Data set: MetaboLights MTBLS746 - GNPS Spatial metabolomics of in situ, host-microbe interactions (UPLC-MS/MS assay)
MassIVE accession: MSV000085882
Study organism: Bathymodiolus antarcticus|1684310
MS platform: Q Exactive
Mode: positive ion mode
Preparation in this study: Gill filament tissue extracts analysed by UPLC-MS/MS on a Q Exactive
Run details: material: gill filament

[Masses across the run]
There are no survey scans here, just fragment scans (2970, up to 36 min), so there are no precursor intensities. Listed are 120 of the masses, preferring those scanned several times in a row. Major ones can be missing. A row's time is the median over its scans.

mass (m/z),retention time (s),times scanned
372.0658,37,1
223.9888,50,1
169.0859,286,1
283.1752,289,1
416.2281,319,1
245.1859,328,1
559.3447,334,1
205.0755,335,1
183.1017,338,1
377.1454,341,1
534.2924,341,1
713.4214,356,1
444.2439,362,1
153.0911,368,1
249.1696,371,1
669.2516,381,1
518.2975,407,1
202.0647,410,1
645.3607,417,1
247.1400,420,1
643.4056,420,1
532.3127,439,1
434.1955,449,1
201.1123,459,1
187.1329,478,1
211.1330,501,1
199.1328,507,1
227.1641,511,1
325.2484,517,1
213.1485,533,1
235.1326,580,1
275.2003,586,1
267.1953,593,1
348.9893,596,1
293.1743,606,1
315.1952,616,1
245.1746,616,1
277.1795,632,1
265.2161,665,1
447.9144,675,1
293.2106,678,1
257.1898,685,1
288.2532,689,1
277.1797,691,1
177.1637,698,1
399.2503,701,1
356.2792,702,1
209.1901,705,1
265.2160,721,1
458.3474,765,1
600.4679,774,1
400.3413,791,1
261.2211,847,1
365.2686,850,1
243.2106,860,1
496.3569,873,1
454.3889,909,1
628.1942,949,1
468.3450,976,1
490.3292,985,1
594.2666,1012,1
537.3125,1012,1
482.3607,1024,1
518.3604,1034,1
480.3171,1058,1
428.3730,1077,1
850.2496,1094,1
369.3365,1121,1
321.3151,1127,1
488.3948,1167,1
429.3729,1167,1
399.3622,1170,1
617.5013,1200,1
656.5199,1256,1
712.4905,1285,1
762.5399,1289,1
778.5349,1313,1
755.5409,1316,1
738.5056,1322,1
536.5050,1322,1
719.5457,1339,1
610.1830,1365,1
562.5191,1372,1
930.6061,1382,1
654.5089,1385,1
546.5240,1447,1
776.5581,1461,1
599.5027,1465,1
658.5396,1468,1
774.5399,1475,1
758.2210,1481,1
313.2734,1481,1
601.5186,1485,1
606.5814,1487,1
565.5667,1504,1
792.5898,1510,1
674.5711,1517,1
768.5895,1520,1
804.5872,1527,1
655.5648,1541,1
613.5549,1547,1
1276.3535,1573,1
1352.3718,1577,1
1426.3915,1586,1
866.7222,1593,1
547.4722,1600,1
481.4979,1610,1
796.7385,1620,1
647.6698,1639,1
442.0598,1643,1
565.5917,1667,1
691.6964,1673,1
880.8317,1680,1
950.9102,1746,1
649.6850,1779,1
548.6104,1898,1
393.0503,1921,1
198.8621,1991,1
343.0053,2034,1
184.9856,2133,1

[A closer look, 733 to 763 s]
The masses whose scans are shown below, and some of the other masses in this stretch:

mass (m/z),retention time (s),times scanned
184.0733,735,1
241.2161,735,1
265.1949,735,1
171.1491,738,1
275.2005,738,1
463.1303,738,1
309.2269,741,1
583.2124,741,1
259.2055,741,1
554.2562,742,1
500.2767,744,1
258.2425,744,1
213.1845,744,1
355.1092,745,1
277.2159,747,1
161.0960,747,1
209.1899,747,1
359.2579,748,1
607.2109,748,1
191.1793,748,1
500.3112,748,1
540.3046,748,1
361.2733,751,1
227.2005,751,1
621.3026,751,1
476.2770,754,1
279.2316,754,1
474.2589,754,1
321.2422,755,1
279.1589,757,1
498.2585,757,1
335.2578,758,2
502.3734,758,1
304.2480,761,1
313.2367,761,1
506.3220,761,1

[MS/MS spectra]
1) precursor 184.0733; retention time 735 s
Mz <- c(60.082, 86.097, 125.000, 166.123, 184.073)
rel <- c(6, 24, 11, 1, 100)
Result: Composition C5H15NO4P+; not identified further. Estimated probability 1.00.
Peak assignments: 184.073 precursor; 125.000 C2H6O4P+ (C3H9N lost); 86.097 C5H12N+ (H3PO4 lost); 60.082 C3H10N+
Ranked candidates for C5H14NO4P [M]+: 0.48 Phosphocholine, C[N+](C)(C)CCOP(=O)([O-])O; 0.52 not listed

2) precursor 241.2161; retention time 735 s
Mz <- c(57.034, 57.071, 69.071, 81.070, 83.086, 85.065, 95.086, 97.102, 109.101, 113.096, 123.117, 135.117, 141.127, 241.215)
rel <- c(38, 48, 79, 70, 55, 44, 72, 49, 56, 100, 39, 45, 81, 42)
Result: Composition C15H29O2+; not identified further. Estimated probability 1.00.
Peak assignments: 241.215 precursor; 141.127 C9H17O+; 123.117 C9H15+; 113.096 C7H13O+; 109.101 C8H13+; 97.102 C7H13+; 95.086 C7H11+; 85.065 C5H9O+; 83.086 C6H11+; 81.070 C6H9+; 69.071 C5H9+; 57.071 C4H9+; 57.034 C3H5O+

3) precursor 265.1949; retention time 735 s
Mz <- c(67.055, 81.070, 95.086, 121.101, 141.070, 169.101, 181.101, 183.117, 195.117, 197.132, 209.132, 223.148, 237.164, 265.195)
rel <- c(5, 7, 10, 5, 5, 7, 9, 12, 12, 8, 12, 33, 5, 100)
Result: Composition C20H25+; not identified further. Estimated probability 0.99.
Peak assignments: 265.195 precursor; 237.164 C18H21+ (C2H4 lost); 223.148 C17H19+ (C3H6 lost); 209.132 C16H17+ (C4H8 lost); 197.132 C15H17+ (C5H8 lost); 195.117 C15H15+ (C5H10 lost); 183.117 C14H15+ (C6H10 lost); 181.101 C14H13+ (C6H12 lost); 169.101 C13H13+ (C7H12 lost); 141.070 C11H9+; 121.101 C9H13+; 95.086 C7H11+; 81.070 C6H9+; 67.055 C5H7+

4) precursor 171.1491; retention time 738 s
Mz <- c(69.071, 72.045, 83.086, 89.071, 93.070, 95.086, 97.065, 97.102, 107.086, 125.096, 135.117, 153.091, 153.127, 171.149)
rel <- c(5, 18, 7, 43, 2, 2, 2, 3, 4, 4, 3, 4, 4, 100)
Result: Tentatively 3-Cyclohexyl-1,1-dimethylurea, CN(C)C(=O)NC1CCCCC1 or a related isomer (C9H18N2O, [M+H]+). Estimated probability 0.55.
Peak assignments: 171.149 precursor; 125.096 C8H13O+ (CH6N2 lost); 107.086 C8H11+; 97.102 C7H13+ (C2H6N2O lost); 97.065 C6H9O+ (C3H10N2 lost); 95.086 C7H11+ (C2H8N2O lost); 93.070 C7H9+; 89.071 C3H9N2O+ (C6H10 lost); 83.086 C6H11+ (C3H8N2O lost); 72.045 C3H6NO+ (C6H13N lost); 69.071 C5H9+
Ranked candidates for C9H18N2O [M+H]+: 0.29 3-Cyclohexyl-1,1-dimethylurea, CN(C)C(=O)NC1CCCCC1; 0.71 not listed

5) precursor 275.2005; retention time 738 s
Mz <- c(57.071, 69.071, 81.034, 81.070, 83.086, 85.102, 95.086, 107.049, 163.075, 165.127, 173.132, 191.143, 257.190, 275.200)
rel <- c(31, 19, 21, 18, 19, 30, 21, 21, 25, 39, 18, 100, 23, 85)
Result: Composition C18H27O2+; not identified further. Estimated probability 1.00.
Peak assignments: 275.200 precursor; 191.143 C13H19O+ (C5H8O lost); 173.132 C13H17+; 165.127 C11H17O+; 163.075 C10H11O2+; 107.049 C7H7O+; 95.086 C7H11+; 85.102 C6H13+; 83.086 C6H11+; 81.070 C6H9+; 81.034 C5H5O+; 69.071 C5H9+; 57.071 C4H9+

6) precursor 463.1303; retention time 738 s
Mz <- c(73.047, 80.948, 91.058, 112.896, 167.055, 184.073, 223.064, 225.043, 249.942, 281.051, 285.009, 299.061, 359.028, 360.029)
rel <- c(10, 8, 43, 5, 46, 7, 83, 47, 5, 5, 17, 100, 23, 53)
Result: Likely siloxane background ion. Estimated probability 0.95.

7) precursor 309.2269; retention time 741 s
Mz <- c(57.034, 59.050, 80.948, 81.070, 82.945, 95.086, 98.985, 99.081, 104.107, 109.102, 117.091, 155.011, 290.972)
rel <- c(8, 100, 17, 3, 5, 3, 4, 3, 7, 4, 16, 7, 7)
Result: Likely formula C15H32O6 ([M+H]+, ion C15H33O6+). Estimated probability 0.91. Likely class: Organooxygen compounds.
Peak assignments: 117.091 C6H13O2+; 59.050 C3H7O+; 57.034 C3H5O+

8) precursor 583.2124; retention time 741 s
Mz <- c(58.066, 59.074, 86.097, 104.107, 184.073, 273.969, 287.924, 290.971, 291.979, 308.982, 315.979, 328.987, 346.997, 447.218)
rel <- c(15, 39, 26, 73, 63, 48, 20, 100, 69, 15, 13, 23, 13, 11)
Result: By mass alone: 104.107 C5H14NO+, 86.097 C5H12N+.

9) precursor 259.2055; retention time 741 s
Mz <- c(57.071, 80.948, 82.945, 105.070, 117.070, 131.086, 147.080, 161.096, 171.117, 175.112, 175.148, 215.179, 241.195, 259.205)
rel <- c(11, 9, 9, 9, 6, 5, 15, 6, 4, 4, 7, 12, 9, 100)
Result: Composition C18H27O+; not identified further. Estimated probability 1.00.
Peak assignments: 259.205 precursor; 241.195 C18H25+ (H2O lost); 215.179 C16H23+ (C2H4O lost); 175.148 C13H19+ (C5H8O lost); 175.112 C12H15O+ (C6H12 lost); 171.117 C13H15+ (C5H12O lost); 161.096 C11H13O+ (C7H14 lost); 147.080 C10H11O+; 131.086 C10H11+; 117.070 C9H9+; 105.070 C8H9+; 57.071 C4H9+

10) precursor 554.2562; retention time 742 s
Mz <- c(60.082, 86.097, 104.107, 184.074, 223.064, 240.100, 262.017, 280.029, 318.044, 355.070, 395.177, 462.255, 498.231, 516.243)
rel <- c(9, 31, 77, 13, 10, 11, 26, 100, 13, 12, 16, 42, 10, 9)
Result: By mass alone: 104.107 C5H14NO+, 86.097 C5H12N+.

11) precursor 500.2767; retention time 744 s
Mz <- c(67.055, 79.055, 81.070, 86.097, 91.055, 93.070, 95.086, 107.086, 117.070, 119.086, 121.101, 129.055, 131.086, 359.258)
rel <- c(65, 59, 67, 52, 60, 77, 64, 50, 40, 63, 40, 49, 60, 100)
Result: LPE 20:5, C25H42NO7P, [M+H]+; lysophosphatidylethanolamine by its class-specific fragments. The chain is known only by its carbons and double bonds.
Peak assignments: 131.086 C10H11+; 129.055 C6H9O3+; 121.101 C9H13+; 119.086 C9H11+; 117.070 C9H9+; 107.086 C8H11+; 95.086 C7H11+; 93.070 C7H9+; 91.055 C7H7+; 81.070 C6H9+; 79.055 C6H7+; 67.055 C5H7+

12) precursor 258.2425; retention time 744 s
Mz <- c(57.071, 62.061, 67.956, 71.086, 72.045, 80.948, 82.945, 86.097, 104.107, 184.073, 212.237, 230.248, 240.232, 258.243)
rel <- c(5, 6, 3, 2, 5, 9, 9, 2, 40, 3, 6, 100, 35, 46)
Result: Likely formula C15H31NO2 ([M+H]+, ion C15H32NO2+). Estimated probability 0.85.
Peak assignments: 258.243 precursor; 240.232 C15H30NO+ (H2O lost); 230.248 C14H32NO+ (CO lost); 212.237 C14H30N+ (CH2O2 lost); 104.107 C5H14NO+; 72.045 C3H6NO+; 62.061 C2H8NO+; 57.071 C4H9+

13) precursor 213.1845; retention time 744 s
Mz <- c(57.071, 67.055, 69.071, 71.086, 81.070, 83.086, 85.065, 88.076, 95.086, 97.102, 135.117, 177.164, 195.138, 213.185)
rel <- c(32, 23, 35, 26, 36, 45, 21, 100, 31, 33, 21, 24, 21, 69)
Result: Likely formula C13H24O2 ([M+H]+, ion C13H25O2+). Estimated probability 0.87.
Peak assignments: 213.185 precursor; 177.164 C13H21+ (2 H2O lost); 135.117 C10H15+; 97.102 C7H13+; 95.086 C7H11+; 85.065 C5H9O+; 83.086 C6H11+; 81.070 C6H9+; 71.086 C5H11+; 69.071 C5H9+; 67.055 C5H7+; 57.071 C4H9+

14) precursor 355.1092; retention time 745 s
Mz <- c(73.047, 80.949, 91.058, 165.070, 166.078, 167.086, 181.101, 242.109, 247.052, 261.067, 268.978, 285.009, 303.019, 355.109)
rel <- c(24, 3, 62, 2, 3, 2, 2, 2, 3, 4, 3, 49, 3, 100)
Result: Likely siloxane background ion. Estimated probability 0.95.

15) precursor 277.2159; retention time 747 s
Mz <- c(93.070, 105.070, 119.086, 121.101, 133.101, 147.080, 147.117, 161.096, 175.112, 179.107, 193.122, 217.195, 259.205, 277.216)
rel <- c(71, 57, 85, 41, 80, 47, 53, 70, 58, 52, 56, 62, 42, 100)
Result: Composition C18H29O2+; not identified further. Estimated probability 1.00.
Peak assignments: 277.216 precursor; 259.205 C18H27O+ (H2O lost); 217.195 C16H25+ (C2H4O2 lost); 193.122 C12H17O2+ (C6H12 lost); 179.107 C11H15O2+ (C7H14 lost); 175.112 C12H15O+; 161.096 C11H13O+; 147.117 C11H15+; 147.080 C10H11O+; 133.101 C10H13+; 121.101 C9H13+; 119.086 C9H11+; 105.070 C8H9+; 93.070 C7H9+

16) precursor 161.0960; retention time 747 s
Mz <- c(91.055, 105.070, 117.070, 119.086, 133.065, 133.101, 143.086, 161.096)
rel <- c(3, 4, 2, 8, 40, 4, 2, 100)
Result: Composition C11H13O+; not identified further. Estimated probability 1.00.
Peak assignments: 161.096 precursor; 143.086 C11H11+ (H2O lost); 133.101 C10H13+ (CO lost); 133.065 C9H9O+ (C2H4 lost); 119.086 C9H11+ (C2H2O lost); 117.070 C9H9+ (C2H4O lost); 105.070 C8H9+ (C3H4O lost); 91.055 C7H7+ (C4H6O lost)

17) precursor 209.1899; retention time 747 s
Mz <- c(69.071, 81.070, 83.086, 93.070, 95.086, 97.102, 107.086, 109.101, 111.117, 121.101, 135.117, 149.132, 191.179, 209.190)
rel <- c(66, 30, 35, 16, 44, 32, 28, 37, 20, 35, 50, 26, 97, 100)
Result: Composition C14H25O+; not identified further. Estimated probability 1.00. Likely class: Fatty Acyls.
Peak assignments: 209.190 precursor; 191.179 C14H23+ (H2O lost); 149.132 C11H17+ (C3H8O lost); 135.117 C10H15+ (C4H10O lost); 121.101 C9H13+ (C5H12O lost); 111.117 C8H15+ (C6H10O lost); 109.101 C8H13+; 107.086 C8H11+; 97.102 C7H13+; 95.086 C7H11+; 93.070 C7H9+; 83.086 C6H11+; 81.070 C6H9+; 69.071 C5H9+

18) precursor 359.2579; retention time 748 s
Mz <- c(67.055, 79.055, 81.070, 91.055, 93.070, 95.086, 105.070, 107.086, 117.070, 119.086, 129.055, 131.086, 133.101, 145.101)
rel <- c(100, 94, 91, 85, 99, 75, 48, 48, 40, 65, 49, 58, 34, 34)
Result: Composition C23H35O3+; not identified further. Estimated probability 1.00.
Peak assignments: 145.101 C11H13+; 133.101 C10H13+; 131.086 C10H11+; 129.055 C6H9O3+; 119.086 C9H11+; 117.070 C9H9+; 107.086 C8H11+; 105.070 C8H9+; 95.086 C7H11+; 93.070 C7H9+; 91.055 C7H7+; 81.070 C6H9+; 79.055 C6H7+; 67.055 C5H7+

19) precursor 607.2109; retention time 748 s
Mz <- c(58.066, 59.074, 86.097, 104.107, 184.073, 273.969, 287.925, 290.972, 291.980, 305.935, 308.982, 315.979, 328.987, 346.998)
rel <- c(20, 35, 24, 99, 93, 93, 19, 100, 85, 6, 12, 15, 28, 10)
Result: By mass alone: 104.107 C5H14NO+, 86.097 C5H12N+.

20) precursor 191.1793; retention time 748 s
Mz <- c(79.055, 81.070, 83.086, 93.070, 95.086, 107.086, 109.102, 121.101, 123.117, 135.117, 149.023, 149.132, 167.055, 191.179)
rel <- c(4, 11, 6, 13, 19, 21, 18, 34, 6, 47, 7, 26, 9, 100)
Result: Composition C14H23+; not identified further. Estimated probability 1.00.
Peak assignments: 191.179 precursor; 149.132 C11H17+ (C3H6 lost); 135.117 C10H15+ (C4H8 lost); 123.117 C9H15+ (C5H8 lost); 121.101 C9H13+ (C5H10 lost); 109.102 C8H13+ (C6H10 lost); 107.086 C8H11+ (C6H12 lost); 95.086 C7H11+ (C7H12 lost); 93.070 C7H9+ (C7H14 lost); 83.086 C6H11+; 81.070 C6H9+; 79.055 C6H7+

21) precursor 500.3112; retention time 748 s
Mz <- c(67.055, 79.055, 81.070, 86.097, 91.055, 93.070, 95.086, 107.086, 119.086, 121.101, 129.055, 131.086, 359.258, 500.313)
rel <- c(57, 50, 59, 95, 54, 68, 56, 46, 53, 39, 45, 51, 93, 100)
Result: Tentatively the lipid LPC O-16:2 (C24H48NO6P, [M+Na]+). Another ion of the same compound would help confirm this. Estimated probability 0.59.
Peak assignments: 500.313 precursor; 131.086 C10H11+; 129.055 C6H9O3+; 121.101 C9H13+; 119.086 C9H11+; 107.086 C8H11+; 95.086 C7H11+; 93.070 C7H9+; 91.055 C7H7+; 86.097 C5H12N+; 81.070 C6H9+; 79.055 C6H7+; 67.055 C5H7+

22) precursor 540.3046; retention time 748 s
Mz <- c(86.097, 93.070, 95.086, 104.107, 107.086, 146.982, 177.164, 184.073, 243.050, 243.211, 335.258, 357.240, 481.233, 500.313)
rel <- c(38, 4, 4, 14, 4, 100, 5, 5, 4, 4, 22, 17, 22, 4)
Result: Tentatively the lipid LPC 18:3 (C26H48NO7P, [M+Na]+). Estimated probability 0.63.
Peak assignments: 481.233 C23H39NaO7P+ (C3H9N lost); 335.258 C19H36NaO3+; 177.164 C13H21+; 146.982 C2H5NaO4P+; 104.107 C5H14NO+; 93.070 C7H9+; 86.097 C5H12N+

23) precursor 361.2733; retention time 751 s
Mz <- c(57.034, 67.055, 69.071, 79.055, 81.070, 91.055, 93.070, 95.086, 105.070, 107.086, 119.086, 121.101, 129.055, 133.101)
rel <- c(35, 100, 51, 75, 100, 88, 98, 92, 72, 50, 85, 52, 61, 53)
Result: Composition C23H37O3+; not identified further. Estimated probability 1.00.
Peak assignments: 133.101 C10H13+; 129.055 C6H9O3+; 121.101 C9H13+; 119.086 C9H11+; 107.086 C8H11+; 105.070 C8H9+; 95.086 C7H11+; 93.070 C7H9+; 91.055 C7H7+; 81.070 C6H9+; 79.055 C6H7+; 69.071 C5H9+; 67.055 C5H7+; 57.034 C3H5O+

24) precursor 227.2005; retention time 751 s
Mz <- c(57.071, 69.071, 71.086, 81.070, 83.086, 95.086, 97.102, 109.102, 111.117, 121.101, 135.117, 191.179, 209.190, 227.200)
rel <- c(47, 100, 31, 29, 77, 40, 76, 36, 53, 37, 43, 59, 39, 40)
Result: Composition C14H27O2+; not identified further. Estimated probability 1.00.
Peak assignments: 227.200 precursor; 209.190 C14H25O+ (H2O lost); 191.179 C14H23+ (2 H2O lost); 121.101 C9H13+; 111.117 C8H15+; 109.102 C8H13+; 97.102 C7H13+; 95.086 C7H11+; 83.086 C6H11+; 81.070 C6H9+; 71.086 C5H11+; 69.071 C5H9+; 57.071 C4H9+

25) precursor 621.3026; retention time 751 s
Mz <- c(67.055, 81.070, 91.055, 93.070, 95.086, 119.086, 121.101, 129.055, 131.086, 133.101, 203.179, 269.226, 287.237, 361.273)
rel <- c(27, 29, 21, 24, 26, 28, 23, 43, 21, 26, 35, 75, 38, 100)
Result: Composition C29H50O12P+; not identified further. Estimated probability 0.99. Likely class: Glycerophospholipids.
Peak assignments: 203.179 C15H23+; 133.101 C10H13+; 131.086 C10H11+; 129.055 C6H9O3+; 121.101 C9H13+; 119.086 C9H11+; 95.086 C7H11+; 93.070 C7H9+; 91.055 C7H7+; 81.070 C6H9+; 67.055 C5H7+

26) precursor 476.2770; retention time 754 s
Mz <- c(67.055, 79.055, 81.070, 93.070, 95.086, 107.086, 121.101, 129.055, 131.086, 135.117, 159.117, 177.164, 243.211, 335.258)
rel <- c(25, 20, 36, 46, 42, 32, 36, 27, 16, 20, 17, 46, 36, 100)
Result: [M+H]+ of LPE 18:3, C23H42NO7P (rule-based lipid annotation).
Peak assignments: 243.211 C18H27+; 177.164 C13H21+; 159.117 C12H15+; 135.117 C10H15+; 131.086 C10H11+; 129.055 C6H9O3+; 121.101 C9H13+; 107.086 C8H11+; 95.086 C7H11+; 93.070 C7H9+; 81.070 C6H9+; 79.055 C6H7+; 67.055 C5H7+

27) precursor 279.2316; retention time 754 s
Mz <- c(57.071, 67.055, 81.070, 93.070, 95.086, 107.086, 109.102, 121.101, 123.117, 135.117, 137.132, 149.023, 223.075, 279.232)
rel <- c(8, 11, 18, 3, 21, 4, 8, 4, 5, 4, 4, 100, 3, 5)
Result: Composition C18H31O2+; not identified further. Much of the strong signal is not assigned to this ion.

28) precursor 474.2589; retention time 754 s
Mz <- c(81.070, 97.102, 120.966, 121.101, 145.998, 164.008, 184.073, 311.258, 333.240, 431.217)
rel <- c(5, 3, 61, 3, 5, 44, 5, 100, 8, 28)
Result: Composition C21H42NNaO7P+; not identified further.

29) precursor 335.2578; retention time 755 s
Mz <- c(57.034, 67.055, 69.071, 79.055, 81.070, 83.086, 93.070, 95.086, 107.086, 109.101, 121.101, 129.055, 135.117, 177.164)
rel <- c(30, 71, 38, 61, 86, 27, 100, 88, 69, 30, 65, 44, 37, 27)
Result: Composition C21H35O3+; not identified further. Possibly formed in the source. Estimated probability 1.00.
Peak assignments: 177.164 C13H21+; 135.117 C10H15+; 129.055 C6H9O3+; 121.101 C9H13+; 109.101 C8H13+; 107.086 C8H11+; 95.086 C7H11+; 93.070 C7H9+; 83.086 C6H11+; 81.070 C6H9+; 79.055 C6H7+; 69.071 C5H9+; 67.055 C5H7+; 57.034 C3H5O+

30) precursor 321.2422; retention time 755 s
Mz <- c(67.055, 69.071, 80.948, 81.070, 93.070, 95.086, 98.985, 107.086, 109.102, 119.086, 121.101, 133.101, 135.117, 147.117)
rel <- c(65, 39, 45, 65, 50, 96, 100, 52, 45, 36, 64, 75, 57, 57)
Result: Composition C20H33O3+; not identified further. Estimated probability 1.00.
Peak assignments: 147.117 C11H15+; 135.117 C10H15+; 133.101 C10H13+; 121.101 C9H13+; 119.086 C9H11+; 109.102 C8H13+; 107.086 C8H11+; 95.086 C7H11+; 93.070 C7H9+; 81.070 C6H9+; 69.071 C5H9+; 67.055 C5H7+

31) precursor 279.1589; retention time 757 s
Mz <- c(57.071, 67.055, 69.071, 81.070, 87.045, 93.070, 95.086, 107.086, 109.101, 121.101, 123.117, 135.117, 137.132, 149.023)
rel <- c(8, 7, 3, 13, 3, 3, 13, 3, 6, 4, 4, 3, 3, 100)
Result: Likely formula C16H22O4 ([M+H]+, ion C16H23O4+). Estimated probability 0.98. Likely class: Benzene and substituted derivatives.
Peak assignments: 149.023 C8H5O3+; 123.117 C9H15+; 121.101 C9H13+; 109.101 C8H13+; 95.086 C7H11+; 81.070 C6H9+; 67.055 C5H7+; 57.071 C4H9+

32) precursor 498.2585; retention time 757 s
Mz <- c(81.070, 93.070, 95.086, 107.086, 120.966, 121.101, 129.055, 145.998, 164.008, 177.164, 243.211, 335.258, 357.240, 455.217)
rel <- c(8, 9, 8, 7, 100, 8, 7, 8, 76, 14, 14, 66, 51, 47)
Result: Comes out with scan 26, and the two masses fit one molecule, C23H42NO7P, as [M+H]+ there and [M+Na]+ here. That would make the ion C23H42NNaO7P+.
Peak assignments: 455.217 C21H37NaO7P+ (C2H5N lost); 335.258 C19H36NaO3+; 243.211 C18H27+; 177.164 C13H21+; 164.008 C2H8NNaO4P+; 145.998 C2H6NNaO3P+; 129.055 C6H9O3+; 121.101 C9H13+; 107.086 C8H11+; 95.086 C7H11+; 93.070 C7H9+; 81.070 C6H9+

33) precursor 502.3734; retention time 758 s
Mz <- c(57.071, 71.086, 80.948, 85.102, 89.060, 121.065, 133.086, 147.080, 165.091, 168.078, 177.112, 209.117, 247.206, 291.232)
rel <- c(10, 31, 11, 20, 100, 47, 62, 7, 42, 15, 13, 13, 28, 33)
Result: Likely formula C27H48O7 ([M+NH4]+, ion C27H52NO7+). Estimated probability 0.95. Likely class: Benzene and substituted derivatives.
Peak assignments: 247.206 C17H27O+; 209.117 C12H17O3+; 168.078 C9H12O3+•; 165.091 C10H13O2+; 147.080 C10H11O+; 121.065 C8H9O+; 85.102 C6H13+; 71.086 C5H11+; 57.071 C4H9+
Ranked candidates for C27H48O7 [M+NH4]+: 0.21 CCCCCCC(C)(C)c1ccc(OCCOCCOCCOCCOCCOCCO)cc1; 0.14 CCCCCCCCCc1ccc(OCCOCCOCCOCCOCCOCCO)cc1; 0.65 not listed

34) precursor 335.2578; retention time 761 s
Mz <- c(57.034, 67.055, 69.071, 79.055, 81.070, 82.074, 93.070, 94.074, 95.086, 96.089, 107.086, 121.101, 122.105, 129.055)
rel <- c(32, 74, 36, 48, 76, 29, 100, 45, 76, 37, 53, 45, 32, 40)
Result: Composition C21H35O3+; not identified further. Estimated probability 1.00.
Peak assignments: 129.055 C6H9O3+; 121.101 C9H13+; 107.086 C8H11+; 95.086 C7H11+; 93.070 C7H9+; 81.070 C6H9+; 79.055 C6H7+; 69.071 C5H9+; 67.055 C5H7+; 57.034 C3H5O+

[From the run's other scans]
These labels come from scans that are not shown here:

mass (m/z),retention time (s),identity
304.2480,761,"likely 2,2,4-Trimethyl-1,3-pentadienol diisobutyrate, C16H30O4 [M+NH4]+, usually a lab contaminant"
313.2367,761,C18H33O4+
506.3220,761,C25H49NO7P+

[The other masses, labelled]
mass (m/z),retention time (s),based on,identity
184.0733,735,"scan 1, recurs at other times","C5H15NO4P+ (perhaps background, or a peak's tail)"
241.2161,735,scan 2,C15H29O2+
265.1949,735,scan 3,C20H25+
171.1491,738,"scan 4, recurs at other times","tentatively 3-Cyclohexyl-1,1-dimethylurea or an isomer, C9H18N2O [M+H]+ (perhaps background, or a peak's tail)"
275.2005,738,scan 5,C18H27O2+
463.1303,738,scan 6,probably a siloxane background ion
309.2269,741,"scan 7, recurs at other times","probably C15H32O6 [M+H]+ (perhaps background, or a peak's tail)"
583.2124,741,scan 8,unlabelled
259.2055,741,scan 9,C18H27O+
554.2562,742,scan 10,unlabelled
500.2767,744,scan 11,"LPE 20:5, C25H42NO7P [M+H]+"
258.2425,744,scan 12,probably C15H31NO2 [M+H]+
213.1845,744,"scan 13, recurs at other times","probably C13H24O2 [M+H]+ (perhaps background, or a peak's tail)"
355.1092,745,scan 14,probably a siloxane background ion
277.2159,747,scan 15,C18H29O2+
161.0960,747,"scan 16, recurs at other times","C11H13O+ (perhaps background, or a peak's tail)"
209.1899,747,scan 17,C14H25O+
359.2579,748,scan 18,C23H35O3+
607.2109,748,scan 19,unlabelled
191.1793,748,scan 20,C14H23+
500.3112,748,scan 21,"tentatively LPC O-16:2, C24H48NO6P [M+Na]+"
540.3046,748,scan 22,"tentatively LPC 18:3, C26H48NO7P [M+Na]+"
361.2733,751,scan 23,C23H37O3+
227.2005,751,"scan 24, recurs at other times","C14H27O2+ (perhaps background, or a peak's tail)"
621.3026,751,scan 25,C29H50O12P+
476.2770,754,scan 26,"LPE 18:3, C23H42NO7P [M+H]+"
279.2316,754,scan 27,probably C18H31O2+ (the spectrum may be mixed)
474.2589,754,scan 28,probably C21H42NNaO7P+
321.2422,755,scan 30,C20H33O3+
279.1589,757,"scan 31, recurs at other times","probably C16H22O4 [M+H]+ (perhaps background, or a peak's tail)"
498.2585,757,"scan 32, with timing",probably [M+Na]+ of the molecule that gives 476.2770 (LPE 18:3)
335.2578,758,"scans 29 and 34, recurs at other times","C21H35O3+ (perhaps background, or a peak's tail)"
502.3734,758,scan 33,probably C27H48O7 [M+NH4]+

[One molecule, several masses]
- At 754 s, 2 masses probably come from one molecule, LPE 18:3 (C23H42NO7P): 476.2770 [M+H]+ and 498.2585 [M+Na]+.